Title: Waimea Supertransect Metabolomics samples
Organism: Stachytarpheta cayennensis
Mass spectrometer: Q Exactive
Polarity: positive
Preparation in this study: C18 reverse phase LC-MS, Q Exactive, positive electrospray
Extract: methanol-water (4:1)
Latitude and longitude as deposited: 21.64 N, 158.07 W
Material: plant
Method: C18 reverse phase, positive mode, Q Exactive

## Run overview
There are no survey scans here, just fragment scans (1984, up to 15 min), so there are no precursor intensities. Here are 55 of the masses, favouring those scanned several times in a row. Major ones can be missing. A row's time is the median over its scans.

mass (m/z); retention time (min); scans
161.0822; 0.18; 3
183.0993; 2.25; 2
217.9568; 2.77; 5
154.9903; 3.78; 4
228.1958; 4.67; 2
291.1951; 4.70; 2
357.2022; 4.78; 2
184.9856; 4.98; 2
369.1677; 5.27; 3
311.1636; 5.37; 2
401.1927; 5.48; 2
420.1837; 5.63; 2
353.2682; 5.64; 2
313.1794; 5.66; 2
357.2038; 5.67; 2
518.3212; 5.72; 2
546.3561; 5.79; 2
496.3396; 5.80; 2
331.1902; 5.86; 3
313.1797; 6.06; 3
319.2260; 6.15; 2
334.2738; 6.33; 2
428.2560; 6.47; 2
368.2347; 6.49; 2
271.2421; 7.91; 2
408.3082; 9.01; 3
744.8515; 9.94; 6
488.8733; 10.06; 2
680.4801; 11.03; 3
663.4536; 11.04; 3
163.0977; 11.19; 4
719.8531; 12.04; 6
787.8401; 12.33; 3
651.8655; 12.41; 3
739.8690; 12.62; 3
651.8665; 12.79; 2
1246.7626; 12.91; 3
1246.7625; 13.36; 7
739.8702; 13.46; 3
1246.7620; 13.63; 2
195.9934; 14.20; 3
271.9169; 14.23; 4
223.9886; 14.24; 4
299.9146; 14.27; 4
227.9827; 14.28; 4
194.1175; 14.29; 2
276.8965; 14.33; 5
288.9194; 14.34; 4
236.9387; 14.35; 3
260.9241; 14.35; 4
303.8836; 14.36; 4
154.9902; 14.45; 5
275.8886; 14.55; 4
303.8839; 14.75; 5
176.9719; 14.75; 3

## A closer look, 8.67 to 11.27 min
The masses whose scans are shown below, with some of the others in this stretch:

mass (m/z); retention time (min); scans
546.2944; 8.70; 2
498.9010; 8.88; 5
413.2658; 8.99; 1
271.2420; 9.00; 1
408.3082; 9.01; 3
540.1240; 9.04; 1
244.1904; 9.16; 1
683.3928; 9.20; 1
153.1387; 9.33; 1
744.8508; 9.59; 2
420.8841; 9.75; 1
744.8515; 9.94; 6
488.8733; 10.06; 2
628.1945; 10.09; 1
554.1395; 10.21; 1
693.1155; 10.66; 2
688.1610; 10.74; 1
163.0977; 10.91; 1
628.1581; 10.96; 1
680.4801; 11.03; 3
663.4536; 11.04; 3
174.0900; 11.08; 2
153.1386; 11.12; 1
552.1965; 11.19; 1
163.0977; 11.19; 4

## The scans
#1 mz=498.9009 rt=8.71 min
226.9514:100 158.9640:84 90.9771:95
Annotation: Likely salt cluster ion. Estimated probability 0.96.

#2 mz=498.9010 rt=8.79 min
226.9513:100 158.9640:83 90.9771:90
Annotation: Likely salt cluster ion. Estimated probability 0.96.

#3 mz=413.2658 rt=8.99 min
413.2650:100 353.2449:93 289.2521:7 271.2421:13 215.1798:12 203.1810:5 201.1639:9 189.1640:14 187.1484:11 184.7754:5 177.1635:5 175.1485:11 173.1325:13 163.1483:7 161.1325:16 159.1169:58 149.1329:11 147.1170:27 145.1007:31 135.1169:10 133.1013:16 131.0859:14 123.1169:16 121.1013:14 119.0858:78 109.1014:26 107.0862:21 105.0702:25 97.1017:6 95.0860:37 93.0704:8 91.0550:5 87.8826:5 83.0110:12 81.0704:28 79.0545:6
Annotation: Likely formula C24H38O4 ([M+Na]+, ion C24H38NaO4+). Estimated probability 0.88.
Assigned peaks:
79.0545 C6H7+
81.0704 C6H9+
83.0110 C2H4NaO2+
91.0550 C7H7+
93.0704 C7H9+
95.0860 C7H11+
97.1017 C7H13+
105.0702 C8H9+
107.0862 C8H11+
109.1014 C8H13+
119.0858 C9H11+
121.1013 C9H13+
123.1169 C9H15+
131.0859 C10H11+
133.1013 C10H13+
135.1169 C10H15+
145.1007 C11H13+
147.1170 C11H15+
149.1329 C11H17+
159.1169 C12H15+
161.1325 C12H17+
163.1483 C12H19+
173.1325 C13H17+
175.1485 C13H19+
177.1635 C13H21+
187.1484 C14H19+
189.1640 C14H21+
201.1639 C15H21+
215.1798 C16H23+
271.2421 C20H31+
353.2449 C22H34NaO2+ (C2H4O2 lost)
413.2650 C24H38NaO4+ (precursor)

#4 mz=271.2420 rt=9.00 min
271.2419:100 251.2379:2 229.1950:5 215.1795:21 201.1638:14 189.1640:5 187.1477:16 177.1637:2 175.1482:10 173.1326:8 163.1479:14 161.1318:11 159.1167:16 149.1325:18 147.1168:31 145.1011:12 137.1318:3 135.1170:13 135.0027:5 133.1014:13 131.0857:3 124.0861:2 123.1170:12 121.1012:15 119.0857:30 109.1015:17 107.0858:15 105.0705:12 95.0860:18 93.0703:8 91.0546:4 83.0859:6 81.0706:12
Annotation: Ion formula C20H31+; adduct and structure open. Estimated probability 1.00.
Assigned peaks:
81.0706 C6H9+
83.0859 C6H11+
91.0546 C7H7+
93.0703 C7H9+
95.0860 C7H11+
105.0705 C8H9+
107.0858 C8H11+
109.1015 C8H13+
119.0857 C9H11+
121.1012 C9H13+
123.1170 C9H15+
131.0857 C10H11+
133.1014 C10H13+
135.1170 C10H15+
145.1011 C11H13+
147.1168 C11H15+
149.1325 C11H17+
159.1167 C12H15+
163.1479 C12H19+
173.1326 C13H17+ (C7H14 lost)
175.1482 C13H19+ (C7H12 lost)
177.1637 C13H21+ (C7H10 lost)
187.1477 C14H19+ (C6H12 lost)
189.1640 C14H21+ (C6H10 lost)
201.1638 C15H21+ (C5H10 lost)
215.1795 C16H23+ (C4H8 lost)
229.1950 C17H25+ (C3H6 lost)
271.2419 C20H31+ (precursor)

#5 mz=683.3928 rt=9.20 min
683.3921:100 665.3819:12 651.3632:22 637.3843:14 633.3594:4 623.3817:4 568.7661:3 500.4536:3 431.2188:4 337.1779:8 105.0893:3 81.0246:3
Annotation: Ranked ion formulas (unconfirmed): C38H55N2O9+, score 0.27. Precursor loses H2O to 665.3819.

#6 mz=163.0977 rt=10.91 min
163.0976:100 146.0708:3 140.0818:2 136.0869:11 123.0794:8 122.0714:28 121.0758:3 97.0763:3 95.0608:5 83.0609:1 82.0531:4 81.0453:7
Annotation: Ion formula C8H11N4+; adduct and structure open. Estimated probability 1.00.
Assigned peaks:
81.0453 C4H5N2+ (C4H6N2 lost)
83.0609 C4H7N2+ (C4H4N2 lost)
95.0608 C5H7N2+ (C3H4N2 lost)
97.0763 C5H9N2+ (C3H2N2 lost)
121.0758 C7H9N2+ (CH2N2 lost)
122.0714 C6H8N3+ (C2H3N lost)
123.0794 C6H9N3+•
136.0869 C7H10N3+ (HCN lost)
146.0708 C8H8N3+ (NH3 lost)
163.0976 C8H11N4+ (precursor)

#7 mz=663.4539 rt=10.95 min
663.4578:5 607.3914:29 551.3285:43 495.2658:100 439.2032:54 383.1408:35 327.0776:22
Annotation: Neutral formula C42H63O4P ([M+H]+); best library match Tris(2,4-di-tert-butylphenyl)phosphate, SMILES CC(C)(C)c1ccc(OP(=O)(Oc2ccc(C(C)(C)C)cc2C(C)(C)C)Oc2ccc(C(C)(C)C)cc2C(C)(C)C)c(C(C)(C)C)c1.
Assigned peaks:
383.1408 C22H24O4P+
439.2032 C26H32O4P+
495.2658 C30H40O4P+
551.3285 C34H48O4P+
607.3914 C38H56O4P+ (C4H8 lost)
663.4578 C42H64O4P+ (precursor)

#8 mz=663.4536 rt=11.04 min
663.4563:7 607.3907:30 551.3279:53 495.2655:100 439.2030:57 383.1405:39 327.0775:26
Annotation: [M+H]+ of Tris(2,4-di-tert-butylphenyl)phosphate (C42H63O4P); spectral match. CC(C)(C)c1cc(C(C)(C)C)ccc1OP(=O)(Oc1ccc(C(C)(C)C)cc1C(C)(C)C)Oc1ccc(C(C)(C)C)cc1C(C)(C)C. Class: Organic acids and derivatives > Organic phosphoric acids and derivatives.
Assigned peaks:
383.1405 C22H24O4P+
439.2030 C26H32O4P+
495.2655 C30H40O4P+
551.3279 C34H48O4P+
607.3907 C38H56O4P+ (C4H8 lost)
663.4563 C42H64O4P+ (precursor)

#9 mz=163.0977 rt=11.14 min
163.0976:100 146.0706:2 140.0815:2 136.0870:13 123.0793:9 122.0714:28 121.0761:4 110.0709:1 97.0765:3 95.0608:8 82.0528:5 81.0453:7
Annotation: Ion formula C8H11N4+; adduct and structure open. Estimated probability 1.00.
Assigned peaks:
81.0453 C4H5N2+ (C4H6N2 lost)
95.0608 C5H7N2+ (C3H4N2 lost)
97.0765 C5H9N2+ (C3H2N2 lost)
110.0709 C5H8N3+ (C3H3N lost)
121.0761 C7H9N2+ (CH2N2 lost)
122.0714 C6H8N3+ (C2H3N lost)
123.0793 C6H9N3+•
136.0870 C7H10N3+ (HCN lost)
163.0976 C8H11N4+ (precursor)

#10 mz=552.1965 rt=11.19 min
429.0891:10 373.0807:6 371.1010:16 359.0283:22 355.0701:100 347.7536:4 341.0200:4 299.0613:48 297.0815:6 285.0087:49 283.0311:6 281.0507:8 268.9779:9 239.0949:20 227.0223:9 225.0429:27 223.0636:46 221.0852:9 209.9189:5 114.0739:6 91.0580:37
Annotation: Likely siloxane background ion. Estimated probability 0.95.

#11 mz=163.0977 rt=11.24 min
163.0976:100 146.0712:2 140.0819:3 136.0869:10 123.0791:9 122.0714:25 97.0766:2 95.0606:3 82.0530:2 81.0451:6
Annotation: Ion formula C8H11N4+; adduct and structure open. Estimated probability 1.00.
Assigned peaks:
81.0451 C4H5N2+ (C4H6N2 lost)
95.0606 C5H7N2+ (C3H4N2 lost)
97.0766 C5H9N2+ (C3H2N2 lost)
122.0714 C6H8N3+ (C2H3N lost)
123.0791 C6H9N3+•
136.0869 C7H10N3+ (HCN lost)
146.0712 C8H8N3+ (NH3 lost)
163.0976 C8H11N4+ (precursor)

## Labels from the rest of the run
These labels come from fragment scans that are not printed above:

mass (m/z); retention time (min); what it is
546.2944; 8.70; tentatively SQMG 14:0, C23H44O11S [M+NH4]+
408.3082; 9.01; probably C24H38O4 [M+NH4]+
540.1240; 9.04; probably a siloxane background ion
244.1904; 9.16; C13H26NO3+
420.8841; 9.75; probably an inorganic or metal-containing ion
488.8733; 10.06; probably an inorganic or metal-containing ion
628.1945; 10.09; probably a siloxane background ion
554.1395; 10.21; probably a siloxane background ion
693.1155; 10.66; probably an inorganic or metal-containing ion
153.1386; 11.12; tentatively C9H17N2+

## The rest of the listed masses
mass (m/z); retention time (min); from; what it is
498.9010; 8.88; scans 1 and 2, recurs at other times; probably a salt cluster ion (perhaps background, or a peak's tail)
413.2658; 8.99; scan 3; probably C24H38O4 [M+Na]+
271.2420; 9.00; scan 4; C20H31+
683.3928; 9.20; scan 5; unknown
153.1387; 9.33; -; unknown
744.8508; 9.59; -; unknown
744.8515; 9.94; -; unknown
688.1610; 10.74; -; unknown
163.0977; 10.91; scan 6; C8H11N4+
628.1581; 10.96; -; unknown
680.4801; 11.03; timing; probably [M+NH4]+ of the molecule that gives 663.4536 (putatively Tris(2,4-di-tert-butylphenyl)phosphate), usually a lab contaminant
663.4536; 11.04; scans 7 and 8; putatively Tris(2,4-di-tert-butylphenyl)phosphate, C42H63O4P [M+H]+, usually a lab contaminant
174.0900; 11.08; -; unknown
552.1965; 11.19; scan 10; probably a siloxane background ion
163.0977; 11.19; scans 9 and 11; C8H11N4+

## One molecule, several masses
- At 11.04 min, 2 masses probably come from one molecule, putatively Tris(2,4-di-tert-butylphenyl)phosphate (C42H63O4P), usually a lab contaminant: 663.4536 [M+H]+ and 680.4801 [M+NH4]+.